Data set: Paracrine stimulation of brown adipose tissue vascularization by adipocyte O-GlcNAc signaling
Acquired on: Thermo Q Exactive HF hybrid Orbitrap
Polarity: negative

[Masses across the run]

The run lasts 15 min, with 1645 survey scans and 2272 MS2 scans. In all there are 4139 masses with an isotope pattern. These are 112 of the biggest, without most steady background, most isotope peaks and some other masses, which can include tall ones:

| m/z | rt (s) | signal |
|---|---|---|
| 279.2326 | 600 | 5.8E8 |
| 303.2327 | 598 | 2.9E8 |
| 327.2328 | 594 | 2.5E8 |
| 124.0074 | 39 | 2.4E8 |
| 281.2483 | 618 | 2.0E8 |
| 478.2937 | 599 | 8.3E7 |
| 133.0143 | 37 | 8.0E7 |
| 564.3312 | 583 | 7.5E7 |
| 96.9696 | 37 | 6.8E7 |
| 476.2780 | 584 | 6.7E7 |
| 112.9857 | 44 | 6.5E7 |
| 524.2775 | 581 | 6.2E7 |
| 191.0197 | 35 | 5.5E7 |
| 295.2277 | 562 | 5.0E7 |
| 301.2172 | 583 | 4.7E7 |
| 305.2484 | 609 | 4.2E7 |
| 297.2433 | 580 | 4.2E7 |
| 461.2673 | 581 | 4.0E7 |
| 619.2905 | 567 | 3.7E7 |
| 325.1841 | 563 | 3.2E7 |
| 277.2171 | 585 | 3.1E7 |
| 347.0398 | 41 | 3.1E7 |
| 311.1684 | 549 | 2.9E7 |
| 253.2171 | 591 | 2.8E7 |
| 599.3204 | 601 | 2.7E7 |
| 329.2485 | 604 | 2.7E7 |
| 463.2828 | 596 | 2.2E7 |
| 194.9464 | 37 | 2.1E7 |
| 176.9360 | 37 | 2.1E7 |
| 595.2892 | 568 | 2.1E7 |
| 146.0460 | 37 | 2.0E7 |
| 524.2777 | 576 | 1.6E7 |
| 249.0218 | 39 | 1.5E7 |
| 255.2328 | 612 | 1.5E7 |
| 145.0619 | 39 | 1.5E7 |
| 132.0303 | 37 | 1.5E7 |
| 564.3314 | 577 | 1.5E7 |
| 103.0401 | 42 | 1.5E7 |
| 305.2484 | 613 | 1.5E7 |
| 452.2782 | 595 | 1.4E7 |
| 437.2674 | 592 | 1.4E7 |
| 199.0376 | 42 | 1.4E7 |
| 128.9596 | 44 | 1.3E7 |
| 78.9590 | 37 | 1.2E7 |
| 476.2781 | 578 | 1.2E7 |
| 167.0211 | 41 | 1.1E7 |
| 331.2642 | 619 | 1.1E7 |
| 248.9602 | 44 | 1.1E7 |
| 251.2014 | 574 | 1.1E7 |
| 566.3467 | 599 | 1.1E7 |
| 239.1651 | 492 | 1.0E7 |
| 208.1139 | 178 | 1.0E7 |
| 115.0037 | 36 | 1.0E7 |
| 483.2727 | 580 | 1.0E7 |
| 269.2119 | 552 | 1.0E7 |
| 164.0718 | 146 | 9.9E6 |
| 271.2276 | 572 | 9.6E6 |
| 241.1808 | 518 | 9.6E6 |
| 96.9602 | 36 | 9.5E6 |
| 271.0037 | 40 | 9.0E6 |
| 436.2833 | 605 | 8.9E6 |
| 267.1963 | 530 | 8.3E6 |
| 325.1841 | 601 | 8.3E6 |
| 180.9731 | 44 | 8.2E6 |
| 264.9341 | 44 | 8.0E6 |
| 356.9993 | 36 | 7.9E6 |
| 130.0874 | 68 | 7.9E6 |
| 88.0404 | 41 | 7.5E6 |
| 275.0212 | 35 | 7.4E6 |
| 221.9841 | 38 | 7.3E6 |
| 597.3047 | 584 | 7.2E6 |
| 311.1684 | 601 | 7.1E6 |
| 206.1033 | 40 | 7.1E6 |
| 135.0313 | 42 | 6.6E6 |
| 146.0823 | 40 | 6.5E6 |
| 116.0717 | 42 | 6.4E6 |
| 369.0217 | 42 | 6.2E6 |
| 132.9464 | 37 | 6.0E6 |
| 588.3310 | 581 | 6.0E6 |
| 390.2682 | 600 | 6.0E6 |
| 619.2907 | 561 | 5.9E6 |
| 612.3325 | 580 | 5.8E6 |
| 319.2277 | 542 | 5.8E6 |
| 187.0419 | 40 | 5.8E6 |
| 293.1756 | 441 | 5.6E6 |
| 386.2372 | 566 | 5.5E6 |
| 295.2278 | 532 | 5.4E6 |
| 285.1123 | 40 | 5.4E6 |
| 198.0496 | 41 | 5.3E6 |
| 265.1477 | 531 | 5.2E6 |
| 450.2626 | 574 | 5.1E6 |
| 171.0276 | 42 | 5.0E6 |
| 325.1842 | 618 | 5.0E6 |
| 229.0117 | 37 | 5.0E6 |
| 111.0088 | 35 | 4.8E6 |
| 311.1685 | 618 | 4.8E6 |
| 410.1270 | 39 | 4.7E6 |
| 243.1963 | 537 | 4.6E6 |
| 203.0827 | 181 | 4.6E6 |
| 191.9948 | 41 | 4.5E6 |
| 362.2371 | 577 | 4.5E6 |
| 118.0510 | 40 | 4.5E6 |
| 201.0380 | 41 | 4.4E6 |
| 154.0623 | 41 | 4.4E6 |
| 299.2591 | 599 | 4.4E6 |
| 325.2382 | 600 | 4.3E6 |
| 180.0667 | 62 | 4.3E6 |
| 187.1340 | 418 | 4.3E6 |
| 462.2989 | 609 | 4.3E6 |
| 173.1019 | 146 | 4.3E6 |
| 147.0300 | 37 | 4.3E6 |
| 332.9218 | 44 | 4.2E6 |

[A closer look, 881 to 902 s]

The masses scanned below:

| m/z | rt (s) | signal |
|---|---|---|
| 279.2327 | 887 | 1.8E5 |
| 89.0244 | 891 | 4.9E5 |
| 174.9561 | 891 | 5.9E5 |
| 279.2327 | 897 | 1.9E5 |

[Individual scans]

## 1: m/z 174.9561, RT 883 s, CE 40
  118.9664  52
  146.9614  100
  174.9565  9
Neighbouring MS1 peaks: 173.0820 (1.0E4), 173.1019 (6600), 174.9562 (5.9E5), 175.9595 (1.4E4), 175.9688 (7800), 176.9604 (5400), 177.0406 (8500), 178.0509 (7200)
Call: Reads as calcium adduct ion (CaC3H3O6-). A better scan would help confirm this. Estimated probability 0.87.

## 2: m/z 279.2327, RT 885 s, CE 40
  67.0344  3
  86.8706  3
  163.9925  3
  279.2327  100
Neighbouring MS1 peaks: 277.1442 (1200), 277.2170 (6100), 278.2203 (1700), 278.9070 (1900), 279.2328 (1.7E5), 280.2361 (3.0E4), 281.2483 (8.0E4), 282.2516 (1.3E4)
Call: Tentative composition C18H31O2-.

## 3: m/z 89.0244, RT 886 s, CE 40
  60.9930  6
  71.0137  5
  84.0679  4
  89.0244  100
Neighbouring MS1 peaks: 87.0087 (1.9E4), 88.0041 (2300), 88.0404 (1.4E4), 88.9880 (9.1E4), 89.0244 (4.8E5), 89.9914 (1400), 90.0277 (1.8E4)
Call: Likely formula C3H6O3 ([M-H]-, ion C3H5O3-). Estimated probability 0.89.
Assigned peaks: m/z 89.0244 precursor; m/z 71.0137 C3H3O2- loss of H2O; m/z 60.9930 CHO3- loss of C2H4

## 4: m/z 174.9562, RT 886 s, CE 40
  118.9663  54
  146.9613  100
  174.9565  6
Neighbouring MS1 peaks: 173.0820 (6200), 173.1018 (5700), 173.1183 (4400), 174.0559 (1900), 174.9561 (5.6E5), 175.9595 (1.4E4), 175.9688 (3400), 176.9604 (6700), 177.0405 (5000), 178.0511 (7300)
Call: Reads as calcium adduct ion (CaC3H3O6-). A better scan would help confirm this. Estimated probability 0.87.

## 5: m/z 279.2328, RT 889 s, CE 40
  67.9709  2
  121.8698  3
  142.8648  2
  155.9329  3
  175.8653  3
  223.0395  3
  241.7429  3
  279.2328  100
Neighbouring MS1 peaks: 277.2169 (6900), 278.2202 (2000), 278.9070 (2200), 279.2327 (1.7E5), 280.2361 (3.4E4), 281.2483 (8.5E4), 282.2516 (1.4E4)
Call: Tentative composition C18H31O2-.

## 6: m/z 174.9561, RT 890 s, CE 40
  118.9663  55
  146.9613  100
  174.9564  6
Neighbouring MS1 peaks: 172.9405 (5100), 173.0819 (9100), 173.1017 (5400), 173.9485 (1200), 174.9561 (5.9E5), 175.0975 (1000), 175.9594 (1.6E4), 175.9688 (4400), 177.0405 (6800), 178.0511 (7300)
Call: Reads as inorganic or metal-containing ion. Estimated probability 0.65.

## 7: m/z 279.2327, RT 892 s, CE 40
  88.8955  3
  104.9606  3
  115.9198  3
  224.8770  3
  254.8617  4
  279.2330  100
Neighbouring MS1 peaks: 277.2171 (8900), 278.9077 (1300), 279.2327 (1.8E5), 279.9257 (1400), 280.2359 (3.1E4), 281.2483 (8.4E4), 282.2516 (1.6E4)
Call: Tentative composition C18H31O2-.

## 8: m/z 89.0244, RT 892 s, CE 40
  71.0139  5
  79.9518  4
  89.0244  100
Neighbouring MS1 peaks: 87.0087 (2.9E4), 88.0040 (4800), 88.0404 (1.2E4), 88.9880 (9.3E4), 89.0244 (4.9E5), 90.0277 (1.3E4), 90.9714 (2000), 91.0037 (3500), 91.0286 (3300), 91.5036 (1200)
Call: [M-H]- of C3H6O3; a weak lead is Dihydroxyacetone, O=C(CO)CO or something close to it. A better scan would help confirm this. Estimated probability 0.67.
Assigned peaks: m/z 89.0244 precursor; m/z 71.0139 C3H3O2- loss of H2O
Ranked candidates for C3H6O3 [M-H]-: Dihydroxyacetone, O=C(CO)CO 0.48; Lactic acid, CC(O)C(=O)O 0.13; 3-hydroxypropionic acid, O=C(O)CCO 0.06; none of these 0.33

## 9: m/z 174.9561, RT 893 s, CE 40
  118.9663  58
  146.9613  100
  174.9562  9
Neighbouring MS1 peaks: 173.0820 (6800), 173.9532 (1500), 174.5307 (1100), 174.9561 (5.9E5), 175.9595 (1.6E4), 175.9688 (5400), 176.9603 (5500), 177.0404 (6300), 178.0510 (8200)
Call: Reads as inorganic or metal-containing ion. Estimated probability 0.65.

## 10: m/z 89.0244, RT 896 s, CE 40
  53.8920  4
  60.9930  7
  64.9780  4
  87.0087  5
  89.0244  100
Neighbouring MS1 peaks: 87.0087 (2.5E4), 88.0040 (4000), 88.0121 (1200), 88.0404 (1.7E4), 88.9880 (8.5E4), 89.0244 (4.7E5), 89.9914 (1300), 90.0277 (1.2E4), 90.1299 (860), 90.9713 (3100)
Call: [M-H]- of C3H6O3; a weak lead is Dihydroxyacetone, O=C(CO)CO or something close to it.

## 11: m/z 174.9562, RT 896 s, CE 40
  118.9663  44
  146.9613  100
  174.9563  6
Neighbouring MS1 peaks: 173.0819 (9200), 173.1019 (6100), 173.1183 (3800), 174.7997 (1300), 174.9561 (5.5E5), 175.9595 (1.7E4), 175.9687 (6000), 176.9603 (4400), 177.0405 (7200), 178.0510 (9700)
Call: Reads as calcium adduct ion (CaC3H3O6-). A better scan would help confirm this. Estimated probability 0.87.

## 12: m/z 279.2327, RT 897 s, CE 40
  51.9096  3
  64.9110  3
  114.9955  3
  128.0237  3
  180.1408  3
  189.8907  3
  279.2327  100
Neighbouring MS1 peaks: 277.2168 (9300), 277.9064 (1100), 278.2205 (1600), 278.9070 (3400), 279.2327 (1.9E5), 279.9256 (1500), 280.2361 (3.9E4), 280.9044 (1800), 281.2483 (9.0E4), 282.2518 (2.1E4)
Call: Tentative composition C18H31O2-.

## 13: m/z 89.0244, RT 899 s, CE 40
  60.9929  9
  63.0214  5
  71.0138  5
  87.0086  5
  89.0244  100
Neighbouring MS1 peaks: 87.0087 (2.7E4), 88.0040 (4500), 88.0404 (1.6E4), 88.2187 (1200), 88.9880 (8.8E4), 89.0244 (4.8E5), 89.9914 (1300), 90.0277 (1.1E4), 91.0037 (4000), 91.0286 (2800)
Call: Likely formula C3H6O3 ([M-H]-, ion C3H5O3-). Estimated probability 0.78.
Assigned peaks: m/z 89.0244 precursor; m/z 71.0138 C3H3O2- loss of H2O; m/z 60.9929 CHO3- loss of C2H4
Ranked candidates for C3H6O3 [M-H]-: Dihydroxyacetone, O=C(CO)CO 0.22; Lactic acid, CC(O)C(=O)O 0.11; none of these 0.67

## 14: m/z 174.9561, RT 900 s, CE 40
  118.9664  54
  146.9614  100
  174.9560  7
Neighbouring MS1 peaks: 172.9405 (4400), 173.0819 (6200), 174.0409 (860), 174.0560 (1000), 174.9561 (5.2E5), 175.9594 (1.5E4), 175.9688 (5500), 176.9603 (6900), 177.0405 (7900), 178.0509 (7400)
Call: Reads as inorganic or metal-containing ion. Estimated probability 0.65.

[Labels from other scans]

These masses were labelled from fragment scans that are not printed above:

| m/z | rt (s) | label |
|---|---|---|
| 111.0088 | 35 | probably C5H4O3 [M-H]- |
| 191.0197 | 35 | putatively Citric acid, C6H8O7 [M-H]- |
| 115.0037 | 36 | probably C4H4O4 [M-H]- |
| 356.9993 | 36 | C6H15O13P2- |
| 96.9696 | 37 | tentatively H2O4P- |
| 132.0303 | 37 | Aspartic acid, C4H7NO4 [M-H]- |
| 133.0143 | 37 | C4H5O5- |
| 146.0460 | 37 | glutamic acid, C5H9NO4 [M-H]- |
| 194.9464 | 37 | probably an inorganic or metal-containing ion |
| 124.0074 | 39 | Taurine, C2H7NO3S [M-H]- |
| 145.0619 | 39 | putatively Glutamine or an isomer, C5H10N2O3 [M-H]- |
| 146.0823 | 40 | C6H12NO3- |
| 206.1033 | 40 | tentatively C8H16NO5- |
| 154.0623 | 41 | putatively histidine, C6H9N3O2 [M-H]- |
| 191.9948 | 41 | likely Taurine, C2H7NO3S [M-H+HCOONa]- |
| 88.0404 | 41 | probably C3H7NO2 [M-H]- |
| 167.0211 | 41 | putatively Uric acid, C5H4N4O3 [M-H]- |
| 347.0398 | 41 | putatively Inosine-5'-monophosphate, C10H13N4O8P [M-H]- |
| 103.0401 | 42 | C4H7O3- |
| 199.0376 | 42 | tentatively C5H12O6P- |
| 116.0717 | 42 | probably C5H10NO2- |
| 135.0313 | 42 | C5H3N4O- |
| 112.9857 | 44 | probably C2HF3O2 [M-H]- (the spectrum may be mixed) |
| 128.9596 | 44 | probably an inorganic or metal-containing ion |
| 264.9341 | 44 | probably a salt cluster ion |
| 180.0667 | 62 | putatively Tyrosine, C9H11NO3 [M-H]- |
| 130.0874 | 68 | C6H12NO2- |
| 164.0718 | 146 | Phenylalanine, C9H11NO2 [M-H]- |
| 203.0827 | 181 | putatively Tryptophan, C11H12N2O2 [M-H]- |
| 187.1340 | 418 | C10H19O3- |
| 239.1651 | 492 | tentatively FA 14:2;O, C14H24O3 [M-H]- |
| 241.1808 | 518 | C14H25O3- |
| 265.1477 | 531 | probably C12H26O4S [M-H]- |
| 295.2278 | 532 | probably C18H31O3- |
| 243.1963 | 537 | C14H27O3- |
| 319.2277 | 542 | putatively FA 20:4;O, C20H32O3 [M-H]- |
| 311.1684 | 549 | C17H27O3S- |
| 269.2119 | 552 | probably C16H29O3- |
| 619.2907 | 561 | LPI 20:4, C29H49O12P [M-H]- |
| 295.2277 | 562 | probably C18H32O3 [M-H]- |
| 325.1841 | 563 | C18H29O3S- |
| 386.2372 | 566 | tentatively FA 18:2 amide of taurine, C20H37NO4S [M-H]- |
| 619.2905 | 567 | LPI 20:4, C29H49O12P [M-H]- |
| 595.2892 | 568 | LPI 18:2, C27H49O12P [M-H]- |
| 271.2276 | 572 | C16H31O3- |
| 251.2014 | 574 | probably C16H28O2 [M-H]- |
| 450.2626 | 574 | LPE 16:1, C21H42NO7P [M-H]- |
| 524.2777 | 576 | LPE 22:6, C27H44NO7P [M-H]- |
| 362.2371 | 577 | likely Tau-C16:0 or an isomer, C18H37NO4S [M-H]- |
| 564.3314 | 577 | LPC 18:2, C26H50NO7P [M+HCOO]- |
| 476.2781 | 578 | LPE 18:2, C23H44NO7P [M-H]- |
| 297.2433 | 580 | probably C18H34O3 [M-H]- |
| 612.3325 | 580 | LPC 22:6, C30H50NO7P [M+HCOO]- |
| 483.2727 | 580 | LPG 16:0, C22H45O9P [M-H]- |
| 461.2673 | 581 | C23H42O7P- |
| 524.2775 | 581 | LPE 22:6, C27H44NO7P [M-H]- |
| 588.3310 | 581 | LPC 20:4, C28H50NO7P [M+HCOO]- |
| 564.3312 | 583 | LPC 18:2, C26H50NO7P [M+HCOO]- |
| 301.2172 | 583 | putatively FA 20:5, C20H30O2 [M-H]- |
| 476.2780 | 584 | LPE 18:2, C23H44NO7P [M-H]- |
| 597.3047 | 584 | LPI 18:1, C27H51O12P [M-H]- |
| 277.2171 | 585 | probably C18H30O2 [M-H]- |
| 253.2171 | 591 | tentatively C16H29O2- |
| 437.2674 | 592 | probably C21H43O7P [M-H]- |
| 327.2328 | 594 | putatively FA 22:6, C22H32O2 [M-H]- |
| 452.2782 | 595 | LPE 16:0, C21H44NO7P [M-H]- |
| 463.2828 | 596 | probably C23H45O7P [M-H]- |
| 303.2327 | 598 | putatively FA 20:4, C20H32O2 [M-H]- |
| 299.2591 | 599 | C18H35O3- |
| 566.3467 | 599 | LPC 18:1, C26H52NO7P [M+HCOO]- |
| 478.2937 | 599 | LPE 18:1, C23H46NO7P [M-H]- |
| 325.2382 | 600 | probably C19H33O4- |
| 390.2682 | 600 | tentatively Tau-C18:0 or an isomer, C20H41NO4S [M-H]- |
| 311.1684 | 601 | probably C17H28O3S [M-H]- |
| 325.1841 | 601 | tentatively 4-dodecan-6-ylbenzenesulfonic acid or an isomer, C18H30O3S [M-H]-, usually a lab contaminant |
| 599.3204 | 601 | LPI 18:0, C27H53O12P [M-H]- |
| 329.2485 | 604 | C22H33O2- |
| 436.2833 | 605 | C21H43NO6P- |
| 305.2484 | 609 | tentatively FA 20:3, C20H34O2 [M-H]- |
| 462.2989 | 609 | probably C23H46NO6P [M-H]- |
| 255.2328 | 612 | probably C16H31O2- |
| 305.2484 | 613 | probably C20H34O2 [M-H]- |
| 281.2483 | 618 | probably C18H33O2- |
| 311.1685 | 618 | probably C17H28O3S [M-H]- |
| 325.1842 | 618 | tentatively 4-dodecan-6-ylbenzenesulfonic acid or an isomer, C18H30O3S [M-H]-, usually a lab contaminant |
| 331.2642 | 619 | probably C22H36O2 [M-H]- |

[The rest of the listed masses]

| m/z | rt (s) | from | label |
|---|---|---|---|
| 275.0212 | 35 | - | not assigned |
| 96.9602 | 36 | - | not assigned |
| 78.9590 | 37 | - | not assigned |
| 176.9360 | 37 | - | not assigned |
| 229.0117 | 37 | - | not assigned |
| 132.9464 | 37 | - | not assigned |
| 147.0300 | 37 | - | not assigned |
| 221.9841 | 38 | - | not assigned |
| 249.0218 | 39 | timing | probably [2M-H]- of the molecule that gives 124.0074 (Taurine) |
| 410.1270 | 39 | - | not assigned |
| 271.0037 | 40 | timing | probably [2M+Na-2H]- of the molecule that gives 124.0074 (Taurine) |
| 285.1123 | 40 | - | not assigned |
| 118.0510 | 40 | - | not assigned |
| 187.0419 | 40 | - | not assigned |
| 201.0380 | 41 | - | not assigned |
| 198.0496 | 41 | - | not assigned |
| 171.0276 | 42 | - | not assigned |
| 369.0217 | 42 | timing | probably [M+Na-2H]- of the molecule that gives 347.0398 (putatively Inosine-5'-monophosphate) |
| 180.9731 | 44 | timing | probably [M-H+HCOONa]- of the molecule that gives 112.9857 (C2HF3O2) |
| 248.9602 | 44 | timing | probably [2M+Na-2H]- of the molecule that gives 112.9857 (C2HF3O2) |
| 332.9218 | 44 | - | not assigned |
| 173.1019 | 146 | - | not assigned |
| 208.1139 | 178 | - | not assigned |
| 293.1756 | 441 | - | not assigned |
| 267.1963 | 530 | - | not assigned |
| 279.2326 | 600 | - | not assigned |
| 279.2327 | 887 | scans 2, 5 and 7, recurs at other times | tentatively C18H31O2- (perhaps background, or a peak's tail) |
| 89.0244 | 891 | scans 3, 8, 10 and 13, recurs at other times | tentatively Dihydroxyacetone or an isomer, C3H6O3 [M-H]- (perhaps background, or a peak's tail) |
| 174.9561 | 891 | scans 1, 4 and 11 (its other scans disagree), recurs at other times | probably a calcium adduct ion (perhaps background, or a peak's tail) |
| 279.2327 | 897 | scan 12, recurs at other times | tentatively C18H31O2- (perhaps background, or a peak's tail) |

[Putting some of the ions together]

- At 39 s, 3 masses probably come from one molecule, Taurine (C2H7NO3S): 124.0074 [M-H]-, 249.0218 [2M-H]- and 271.0037 [2M+Na-2H]-.
- At 41 s, 2 masses probably come from one molecule, putatively Inosine-5'-monophosphate (C10H13N4O8P): 347.0398 [M-H]- and 369.0217 [M+Na-2H]-.
- At 44 s, 3 masses probably come from one molecule, C2HF3O2: 112.9857 [M-H]-, 180.9731 [M-H+HCOONa]- and 248.9602 [2M+Na-2H]-.